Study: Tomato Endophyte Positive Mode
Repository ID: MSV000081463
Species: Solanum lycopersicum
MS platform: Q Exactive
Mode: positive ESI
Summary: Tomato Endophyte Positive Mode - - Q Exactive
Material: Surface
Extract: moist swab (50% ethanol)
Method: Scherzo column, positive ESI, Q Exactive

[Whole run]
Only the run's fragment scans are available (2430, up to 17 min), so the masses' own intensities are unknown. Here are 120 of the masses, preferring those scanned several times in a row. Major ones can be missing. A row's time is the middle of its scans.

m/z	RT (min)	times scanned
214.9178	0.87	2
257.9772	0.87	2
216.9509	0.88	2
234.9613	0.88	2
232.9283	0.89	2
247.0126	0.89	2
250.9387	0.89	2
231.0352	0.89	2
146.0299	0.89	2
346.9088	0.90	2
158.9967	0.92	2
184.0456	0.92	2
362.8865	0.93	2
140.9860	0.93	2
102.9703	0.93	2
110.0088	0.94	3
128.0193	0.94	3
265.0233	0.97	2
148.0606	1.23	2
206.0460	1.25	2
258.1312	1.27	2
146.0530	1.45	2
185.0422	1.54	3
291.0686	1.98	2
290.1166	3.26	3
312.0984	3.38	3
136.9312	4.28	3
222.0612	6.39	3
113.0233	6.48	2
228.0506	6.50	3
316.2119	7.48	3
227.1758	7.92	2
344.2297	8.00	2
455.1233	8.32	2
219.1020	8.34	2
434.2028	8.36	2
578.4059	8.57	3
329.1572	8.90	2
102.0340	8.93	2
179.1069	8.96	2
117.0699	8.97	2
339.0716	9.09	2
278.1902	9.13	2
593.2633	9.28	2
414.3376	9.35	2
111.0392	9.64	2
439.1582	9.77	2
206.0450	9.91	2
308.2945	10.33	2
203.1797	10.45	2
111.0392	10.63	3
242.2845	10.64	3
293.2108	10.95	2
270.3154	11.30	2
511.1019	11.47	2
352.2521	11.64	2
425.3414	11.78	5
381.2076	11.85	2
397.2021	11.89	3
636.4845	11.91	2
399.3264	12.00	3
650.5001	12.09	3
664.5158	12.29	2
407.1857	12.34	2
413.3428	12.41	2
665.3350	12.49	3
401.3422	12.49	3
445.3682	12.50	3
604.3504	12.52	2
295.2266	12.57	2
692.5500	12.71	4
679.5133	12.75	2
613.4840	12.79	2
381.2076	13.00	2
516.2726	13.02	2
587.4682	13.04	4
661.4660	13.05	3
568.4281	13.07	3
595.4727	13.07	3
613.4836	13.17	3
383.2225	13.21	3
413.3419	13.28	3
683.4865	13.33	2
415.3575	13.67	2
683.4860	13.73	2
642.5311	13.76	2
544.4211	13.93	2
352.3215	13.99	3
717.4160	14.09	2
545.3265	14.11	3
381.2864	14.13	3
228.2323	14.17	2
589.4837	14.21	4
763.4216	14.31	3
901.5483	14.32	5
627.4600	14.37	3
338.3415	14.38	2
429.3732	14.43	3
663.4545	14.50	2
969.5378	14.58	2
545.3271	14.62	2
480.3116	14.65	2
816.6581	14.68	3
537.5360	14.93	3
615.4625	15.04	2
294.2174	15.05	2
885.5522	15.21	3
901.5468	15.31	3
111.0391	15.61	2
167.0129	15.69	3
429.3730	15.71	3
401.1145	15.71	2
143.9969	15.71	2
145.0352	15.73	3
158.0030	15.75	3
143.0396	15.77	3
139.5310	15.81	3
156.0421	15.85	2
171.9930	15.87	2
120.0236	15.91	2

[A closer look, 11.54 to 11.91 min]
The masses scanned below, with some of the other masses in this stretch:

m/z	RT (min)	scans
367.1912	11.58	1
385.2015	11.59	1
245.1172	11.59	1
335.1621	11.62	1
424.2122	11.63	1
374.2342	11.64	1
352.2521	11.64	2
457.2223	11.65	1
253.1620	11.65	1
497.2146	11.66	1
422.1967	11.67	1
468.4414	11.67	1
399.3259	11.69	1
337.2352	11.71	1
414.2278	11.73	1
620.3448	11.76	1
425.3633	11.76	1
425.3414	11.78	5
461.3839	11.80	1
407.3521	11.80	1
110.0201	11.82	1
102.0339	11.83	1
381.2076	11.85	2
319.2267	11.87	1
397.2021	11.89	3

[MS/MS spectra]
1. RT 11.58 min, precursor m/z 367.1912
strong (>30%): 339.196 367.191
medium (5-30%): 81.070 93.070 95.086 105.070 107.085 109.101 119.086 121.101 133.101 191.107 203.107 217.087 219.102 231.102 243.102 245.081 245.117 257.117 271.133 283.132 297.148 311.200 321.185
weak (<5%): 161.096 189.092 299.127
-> Tentative composition C23H27O4+. This ion alone may not settle the call.
Fragment ions:
81.070 C6H9+
93.070 C7H9+
95.086 C7H11+
105.070 C8H9+
107.085 C8H11+
109.101 C8H13+
119.086 C9H11+
121.101 C9H13+
133.101 C10H13+
161.096 C11H13O+
189.092 C12H13O2+
191.107 C12H15O2+
203.107 C13H15O2+
217.087 C13H13O3+
219.102 C13H15O3+
231.102 C14H15O3+
243.102 C15H15O3+
245.081 C14H13O4+
245.117 C15H17O3+
257.117 C16H17O3+
271.133 C17H19O3+ (C6H8O lost)
283.132 C18H19O3+ (C5H8O lost)
297.148 C19H21O3+ (C4H6O lost)
299.127 C18H19O4+ (C5H8 lost)
311.200 C21H27O2+ (C2O2 lost)
321.185 C22H25O2+ (CH2O2 lost)
339.196 C22H27O3+ (CO lost)
367.191 precursor

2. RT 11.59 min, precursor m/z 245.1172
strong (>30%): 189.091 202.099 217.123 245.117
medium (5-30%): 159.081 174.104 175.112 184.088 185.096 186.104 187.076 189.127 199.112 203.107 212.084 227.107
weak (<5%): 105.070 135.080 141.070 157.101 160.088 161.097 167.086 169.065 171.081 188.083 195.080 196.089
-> Ion formula C15H17O3+; adduct and structure open.
Fragment ions:
159.081 C11H11O+ (C4H6O2 lost)
175.112 C12H15O+ (C3H2O2 lost)
184.088 C13H12O+•
185.096 C13H13O+ (C2H4O2 lost)
187.076 C12H11O2+ (C3H6O lost)
189.091 C12H13O2+ (C3H4O lost)
189.127 C13H17O+ (C2O2 lost)
199.112 C14H15O+ (CH2O2 lost)
202.099 C13H14O2+•
203.107 C13H15O2+ (C2H2O lost)
217.123 C14H17O2+ (CO lost)
227.107 C15H15O2+ (H2O lost)
245.117 precursor

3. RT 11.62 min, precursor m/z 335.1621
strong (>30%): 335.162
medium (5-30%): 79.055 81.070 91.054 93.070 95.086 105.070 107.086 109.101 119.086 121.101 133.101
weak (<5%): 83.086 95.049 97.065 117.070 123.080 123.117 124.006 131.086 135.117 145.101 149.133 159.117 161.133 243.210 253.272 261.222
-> Ranked ion formulas (unconfirmed): C15H28O6P+ 0.79; C20H24NaO3+ 0.09. If right, neutral C15H27O6P, [M+H]+. Assuming C15H28O6P+: assigned ions: 161.133 C12H17+, 159.117 C12H15+, 149.133 C11H17+, 145.101 C11H13+, 135.117 C10H15+, 133.101 C10H13+, 131.086 C10H11+, 123.117 C9H15+, 123.080 C8H11O+, 121.101 C9H13+, 119.086 C9H11+, 117.070 C9H9+, 109.101 C8H13+, 107.086 C8H11+, 105.070 C8H9+, 97.065 C6H9O+, 95.086 C7H11+, 95.049 C6H7O+, 93.070 C7H9+, 91.054 C7H7+, 83.086 C6H11+, 81.070 C6H9+, 79.055 C6H7+.

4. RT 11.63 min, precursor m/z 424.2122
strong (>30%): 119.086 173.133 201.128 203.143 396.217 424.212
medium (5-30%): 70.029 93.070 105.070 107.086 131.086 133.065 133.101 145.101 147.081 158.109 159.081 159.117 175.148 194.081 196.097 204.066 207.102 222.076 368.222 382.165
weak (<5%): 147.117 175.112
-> Tentative composition C25H30NO5+.
Fragment ions:
70.029 C3H4NO+
93.070 C7H9+
105.070 C8H9+
107.086 C8H11+
119.086 C9H11+
131.086 C10H11+
133.065 C9H9O+
133.101 C10H13+
145.101 C11H13+
147.081 C10H11O+
147.117 C11H15+
159.081 C11H11O+
159.117 C12H15+
173.133 C13H17+
175.112 C12H15O+
175.148 C13H19+
194.081 C10H12NO3+
196.097 C10H14NO3+
201.128 C14H17O+
203.143 C14H19O+
204.066 C11H10NO3+
207.102 C12H15O3+
222.076 C11H12NO4+
368.222 C23H30NO3+ (C2O2 lost)
382.165 C22H24NO5+ (C3H6 lost)
396.217 C24H30NO4+ (CO lost)
424.212 precursor

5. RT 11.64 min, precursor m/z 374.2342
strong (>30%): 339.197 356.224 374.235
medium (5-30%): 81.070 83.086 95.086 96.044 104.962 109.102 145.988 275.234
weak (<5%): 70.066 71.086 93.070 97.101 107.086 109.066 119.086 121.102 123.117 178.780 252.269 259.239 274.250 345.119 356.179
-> Tentative composition C17H37NNaO4S+.
Fragment ions:
70.066 C4H8N+
81.070 C6H9+
83.086 C6H11+
95.086 C7H11+
96.044 C5H6NO+
97.101 C7H13+
104.962 H2NaO3S+
109.102 C8H13+
145.988 C2H5NNaO3S+
356.224 C17H35NNaO3S+ (H2O lost)
374.235 precursor

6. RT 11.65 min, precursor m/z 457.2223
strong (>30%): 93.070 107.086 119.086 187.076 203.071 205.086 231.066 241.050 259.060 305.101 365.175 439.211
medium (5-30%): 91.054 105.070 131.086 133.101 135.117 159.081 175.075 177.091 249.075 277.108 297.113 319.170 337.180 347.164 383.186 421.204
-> Tentative composition C26H33O7+.
Fragment ions:
91.054 C7H7+
93.070 C7H9+
105.070 C8H9+
107.086 C8H11+
119.086 C9H11+
131.086 C10H11+
133.101 C10H13+
135.117 C10H15+
159.081 C11H11O+
175.075 C11H11O2+
177.091 C11H13O2+
187.076 C12H11O2+
203.071 C12H11O3+
205.086 C12H13O3+
231.066 C13H11O4+
241.050 C14H9O4+
249.075 C13H13O5+
259.060 C14H11O5+
277.108 C15H17O5+
297.113 C18H17O4+
305.101 C16H17O6+
319.170 C22H23O2+
337.180 C22H25O3+
347.164 C23H23O3+
365.175 C23H25O4+ (C3H8O3 lost)
383.186 C23H27O5+ (C3H6O2 lost)
421.204 C26H29O5+ (2 H2O lost)
439.211 C26H31O6+ (H2O lost)

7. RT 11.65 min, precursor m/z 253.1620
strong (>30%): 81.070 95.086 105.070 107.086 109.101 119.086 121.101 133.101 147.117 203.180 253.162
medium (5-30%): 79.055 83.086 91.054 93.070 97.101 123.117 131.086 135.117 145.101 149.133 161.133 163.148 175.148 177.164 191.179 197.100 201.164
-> Tentative composition C15H25OS+.
Fragment ions:
79.055 C6H7+
81.070 C6H9+
83.086 C6H11+
91.054 C7H7+
93.070 C7H9+
95.086 C7H11+
97.101 C7H13+
105.070 C8H9+
107.086 C8H11+
109.101 C8H13+
119.086 C9H11+
121.101 C9H13+
123.117 C9H15+
131.086 C10H11+
133.101 C10H13+
135.117 C10H15+
145.101 C11H13+
147.117 C11H15+
149.133 C11H17+
161.133 C12H17+ (C3H8OS lost)
163.148 C12H19+ (C3H6OS lost)
175.148 C13H19+ (C2H6OS lost)
177.164 C13H21+ (C2H4OS lost)
191.179 C14H23+ (CH2OS lost)
197.100 C11H17OS+ (C4H8 lost)
201.164 C15H21+
203.180 C15H23+ (H2OS lost)
253.162 precursor

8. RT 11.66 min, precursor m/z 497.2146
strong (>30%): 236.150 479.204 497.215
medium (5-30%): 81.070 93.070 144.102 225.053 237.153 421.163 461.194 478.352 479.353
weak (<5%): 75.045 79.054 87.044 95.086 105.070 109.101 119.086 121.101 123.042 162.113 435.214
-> Tentative composition C26H34NaO8+.

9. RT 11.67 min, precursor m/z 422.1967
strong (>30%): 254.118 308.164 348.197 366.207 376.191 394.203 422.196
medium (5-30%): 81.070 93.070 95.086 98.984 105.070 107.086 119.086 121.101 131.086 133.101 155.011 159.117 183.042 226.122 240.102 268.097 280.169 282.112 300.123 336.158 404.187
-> Ion formula C25H28NO5+; adduct and structure open.
Fragment ions:
81.070 C6H9+
93.070 C7H9+
95.086 C7H11+
105.070 C8H9+
107.086 C8H11+
119.086 C9H11+
121.101 C9H13+
131.086 C10H11+
133.101 C10H13+
159.117 C12H15+
226.122 C15H16NO+
240.102 C15H14NO2+
254.118 C16H16NO2+
268.097 C16H14NO3+
280.169 C19H22NO+
282.112 C17H16NO3+
300.123 C17H18NO4+
308.164 C20H22NO2+
336.158 C21H22NO3+ (C4H6O2 lost)
348.197 C23H26NO2+ (C2H2O3 lost)
366.207 C23H28NO3+ (C2O2 lost)
376.191 C24H26NO3+ (CH2O2 lost)
394.203 C24H28NO4+ (CO lost)
404.187 C25H26NO4+ (H2O lost)
422.196 precursor

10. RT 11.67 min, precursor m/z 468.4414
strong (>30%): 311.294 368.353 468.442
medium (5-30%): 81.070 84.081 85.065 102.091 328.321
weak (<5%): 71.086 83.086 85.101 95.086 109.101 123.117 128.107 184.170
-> [M+H]+ of C29H57NO3; probably CCCCCCCCCCCCCCCCCC(=O)OCCN1C(C)(C)CC(O)CC1(C)C or a near isomer.
Fragment ions:
81.070 C6H9+
84.081 C5H10N+
85.065 C5H9O+
95.086 C7H11+
102.091 C5H12NO+
123.117 C9H15+
311.294 C20H39O2+
328.321 C20H42NO2+
368.353 C23H46NO2+
468.442 precursor

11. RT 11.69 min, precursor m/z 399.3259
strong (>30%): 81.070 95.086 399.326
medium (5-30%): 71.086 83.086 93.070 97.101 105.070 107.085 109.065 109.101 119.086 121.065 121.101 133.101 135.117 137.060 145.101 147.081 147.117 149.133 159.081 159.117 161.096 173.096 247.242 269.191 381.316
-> Ion formula C27H43O2+; adduct and structure open.
Fragment ions:
71.086 C5H11+
81.070 C6H9+
83.086 C6H11+
93.070 C7H9+
95.086 C7H11+
97.101 C7H13+
105.070 C8H9+
107.085 C8H11+
109.065 C7H9O+
109.101 C8H13+
119.086 C9H11+
121.065 C8H9O+
121.101 C9H13+
133.101 C10H13+
135.117 C10H15+
137.060 C8H9O2+
145.101 C11H13+
147.081 C10H11O+
147.117 C11H15+
149.133 C11H17+
159.081 C11H11O+
159.117 C12H15+
161.096 C11H13O+
173.096 C12H13O+
247.242 C18H31+
269.191 C19H25O+
381.316 C27H41O+ (H2O lost)
399.326 precursor
Possible structures (probability):
Calcitriol, C=C1C(=CC=C2CCCC3(C)C2CCC3C(C)CCCC(C)(C)O)CC(O)CC1O as [M+H-H2O]+ (10%)
CC(C)CCCC(C)C1CCC2C3CCC45OC4C(=O)C=CC5(C)C3CCC12C as [M+H]+ (9%)
9,10-seco-5,7,10(19),22-cholestatetraene-1,3-diol, C=C1C(=CC=C2CCCC3(C)C2CCC3C(C)C=CCC(C)C)CC(O)CC1O as [M+H]+ (8%)
CC(C)CCCC(C)C1CCC2C3C=CC4=CC(=O)C(O)CC4(C)C3CCC12C as [M+H]+ (7%)
C=C1CC(O)(O)C(O)CC1=CC=C1CCCC2(C)C1CCC2C(C)CCCC(C)C as [M+H-H2O]+ (6%)
other (60%)

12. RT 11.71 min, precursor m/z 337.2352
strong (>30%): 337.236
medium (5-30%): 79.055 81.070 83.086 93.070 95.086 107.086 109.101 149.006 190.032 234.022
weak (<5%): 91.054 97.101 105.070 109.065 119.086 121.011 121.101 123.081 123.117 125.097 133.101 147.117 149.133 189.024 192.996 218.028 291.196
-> Ion formula C20H33O4+; adduct and structure open. A better scan would help confirm this.
Fragment ions:
79.055 C6H7+
81.070 C6H9+
83.086 C6H11+
91.054 C7H7+
93.070 C7H9+
95.086 C7H11+
97.101 C7H13+
105.070 C8H9+
107.086 C8H11+
109.065 C7H9O+
109.101 C8H13+
119.086 C9H11+
121.101 C9H13+
123.081 C8H11O+
123.117 C9H15+
125.097 C8H13O+
133.101 C10H13+
147.117 C11H15+
149.133 C11H17+
291.196 C18H27O3+ (C2H6O lost)
337.236 precursor

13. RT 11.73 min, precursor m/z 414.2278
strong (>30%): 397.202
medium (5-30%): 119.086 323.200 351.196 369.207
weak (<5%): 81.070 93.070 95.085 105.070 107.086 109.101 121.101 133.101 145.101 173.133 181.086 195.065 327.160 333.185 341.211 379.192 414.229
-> Tentative composition C24H32NO5+.
Fragment ions:
107.086 C8H11+
119.086 C9H11+
323.200 C22H27O2+ (C2H5NO3 lost)
341.211 C22H29O3+ (C2H3NO2 lost)
351.196 C23H27O3+ (CH5NO2 lost)
369.207 C23H29O4+ (CH3NO lost)
397.202 C24H29O5+ (NH3 lost)
414.229 precursor

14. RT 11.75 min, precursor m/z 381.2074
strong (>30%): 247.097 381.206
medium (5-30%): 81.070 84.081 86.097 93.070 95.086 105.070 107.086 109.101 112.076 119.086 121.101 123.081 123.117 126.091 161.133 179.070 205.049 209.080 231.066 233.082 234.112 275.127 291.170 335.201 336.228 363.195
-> Likely metal adduct ion.

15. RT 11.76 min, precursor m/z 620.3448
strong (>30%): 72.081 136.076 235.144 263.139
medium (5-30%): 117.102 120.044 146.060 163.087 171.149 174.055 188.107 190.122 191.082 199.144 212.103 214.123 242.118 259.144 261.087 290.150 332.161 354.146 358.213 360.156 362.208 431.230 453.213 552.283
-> Likely formula C34H45N5O6 ([M+H]+, ion C34H46N5O6+).
Fragment ions:
72.081 C4H10N+
117.102 C5H13N2O+
120.044 C7H6NO+
136.076 C8H10NO+
146.060 C9H8NO+
163.087 C9H11N2O+
171.149 C9H19N2O+
174.055 C10H8NO2+
188.107 C12H14NO+
190.122 C12H16NO+
191.082 C10H11N2O2+
199.144 C10H19N2O2+
212.103 C9H14N3O3+
214.123 C14H16NO+
235.144 C13H19N2O2+
242.118 C15H16NO2+
259.144 C15H19N2O2+
261.087 C13H13N2O4+
263.139 C14H19N2O3+
290.150 C15H20N3O3+
332.161 C17H22N3O4+
354.146 C19H20N3O4+
358.213 C20H28N3O3+
360.156 C18H22N3O5+
362.208 C19H28N3O4+
431.230 C22H31N4O5+
453.213 C24H29N4O5+
552.283 C29H38N5O6+ (C5H8 lost)
Possible structures for C34H45N5O6 [M+H]+ (probability):
C=CC(C)(C)Nc1ccccc1C(=O)CC1NC(=O)C(C(C)C)NC(=O)C(C(C)C)NC(=O)C(Cc2ccc(O)cc2)NC1=O (in silico) (12%)
other (88%)

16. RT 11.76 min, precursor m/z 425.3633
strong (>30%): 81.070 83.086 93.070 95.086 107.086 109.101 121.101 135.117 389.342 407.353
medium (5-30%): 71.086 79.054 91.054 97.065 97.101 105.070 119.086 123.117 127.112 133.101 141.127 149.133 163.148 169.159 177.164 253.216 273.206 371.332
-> Ion formula C26H49O4+; adduct and structure open. A better scan would help confirm this.
Fragment ions:
71.086 C5H11+
79.054 C6H7+
81.070 C6H9+
83.086 C6H11+
91.054 C7H7+
93.070 C7H9+
95.086 C7H11+
97.065 C6H9O+
97.101 C7H13+
105.070 C8H9+
107.086 C8H11+
109.101 C8H13+
119.086 C9H11+
121.101 C9H13+
123.117 C9H15+
127.112 C8H15O+
133.101 C10H13+
135.117 C10H15+
141.127 C9H17O+
149.133 C11H17+
163.148 C12H19+
169.159 C11H21O+
177.164 C13H21+
253.216 C16H29O2+
273.206 C15H29O4+
371.332 C26H43O+ (3 H2O lost)
389.342 C26H45O2+ (2 H2O lost)
407.353 C26H47O3+ (H2O lost)

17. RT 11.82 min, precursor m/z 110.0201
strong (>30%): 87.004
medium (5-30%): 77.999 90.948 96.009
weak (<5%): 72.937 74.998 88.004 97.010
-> Likely inorganic or metal-containing ion.

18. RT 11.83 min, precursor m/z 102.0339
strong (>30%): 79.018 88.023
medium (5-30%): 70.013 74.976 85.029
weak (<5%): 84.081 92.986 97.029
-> No annotation.

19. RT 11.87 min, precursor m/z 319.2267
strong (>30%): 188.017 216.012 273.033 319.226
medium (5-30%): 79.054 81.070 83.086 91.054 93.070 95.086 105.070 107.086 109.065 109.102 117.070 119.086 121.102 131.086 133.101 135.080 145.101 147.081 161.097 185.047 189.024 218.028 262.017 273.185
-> Ion formula C20H31O3+; adduct and structure open.

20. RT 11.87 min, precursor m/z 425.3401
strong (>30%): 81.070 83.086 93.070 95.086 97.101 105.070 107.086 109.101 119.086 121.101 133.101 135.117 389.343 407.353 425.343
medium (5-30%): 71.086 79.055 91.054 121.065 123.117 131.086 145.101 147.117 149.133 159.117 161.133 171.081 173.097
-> Ion formula C29H45O2+; adduct and structure open.
Fragment ions:
71.086 C5H11+
79.055 C6H7+
81.070 C6H9+
83.086 C6H11+
91.054 C7H7+
93.070 C7H9+
95.086 C7H11+
97.101 C7H13+
105.070 C8H9+
107.086 C8H11+
109.101 C8H13+
119.086 C9H11+
121.065 C8H9O+
121.101 C9H13+
123.117 C9H15+
131.086 C10H11+
133.101 C10H13+
135.117 C10H15+
145.101 C11H13+
147.117 C11H15+
149.133 C11H17+
159.117 C12H15+
161.133 C12H17+
171.081 C12H11O+
173.097 C12H13O+
425.343 precursor

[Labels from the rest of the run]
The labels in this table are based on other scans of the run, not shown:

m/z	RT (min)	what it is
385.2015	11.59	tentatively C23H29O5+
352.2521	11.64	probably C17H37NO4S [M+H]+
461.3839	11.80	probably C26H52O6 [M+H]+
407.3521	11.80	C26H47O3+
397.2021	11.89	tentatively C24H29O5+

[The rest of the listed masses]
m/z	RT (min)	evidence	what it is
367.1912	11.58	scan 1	tentatively C23H27O4+
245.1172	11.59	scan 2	C15H17O3+
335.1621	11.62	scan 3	no label
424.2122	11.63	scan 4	tentatively C25H30NO5+
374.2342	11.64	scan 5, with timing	probably [M+Na]+ of the molecule that gives 352.2521 (C17H37NO4S)
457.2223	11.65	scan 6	tentatively C26H33O7+
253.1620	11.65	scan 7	tentatively C15H25OS+
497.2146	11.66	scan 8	tentatively C26H34NaO8+
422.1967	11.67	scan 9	C25H28NO5+
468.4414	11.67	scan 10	likely CCCCCCCCCCCCCCCCCC(=O)OCCN1C(C)(C)CC(O)CC1(C)C or an isomer, C29H57NO3 [M+H]+, usually a lab contaminant
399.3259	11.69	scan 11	C27H43O2+
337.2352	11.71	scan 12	probably C20H33O4+
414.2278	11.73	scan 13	tentatively C24H32NO5+
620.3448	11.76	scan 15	probably C34H45N5O6 [M+H]+
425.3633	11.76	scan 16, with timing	probably [M+H-2H2O]+ of the molecule that gives 461.3839 (C26H52O6)
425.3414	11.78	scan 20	C29H45O2+
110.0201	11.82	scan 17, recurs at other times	probably an inorganic or metal-containing ion (perhaps background, or a peak's tail)
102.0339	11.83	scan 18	no label
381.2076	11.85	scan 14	probably a metal adduct ion
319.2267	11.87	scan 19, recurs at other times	probably C20H31O3+ (perhaps background, or a peak's tail)

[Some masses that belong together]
- At 11.64 min, 2 masses probably come from one molecule, C17H37NO4S: 352.2521 [M+H]+ and 374.2342 [M+Na]+.
- At 11.80 min, 2 masses probably come from one molecule, C26H52O6: 461.3839 [M+H]+ and 425.3633 [M+H-2H2O]+.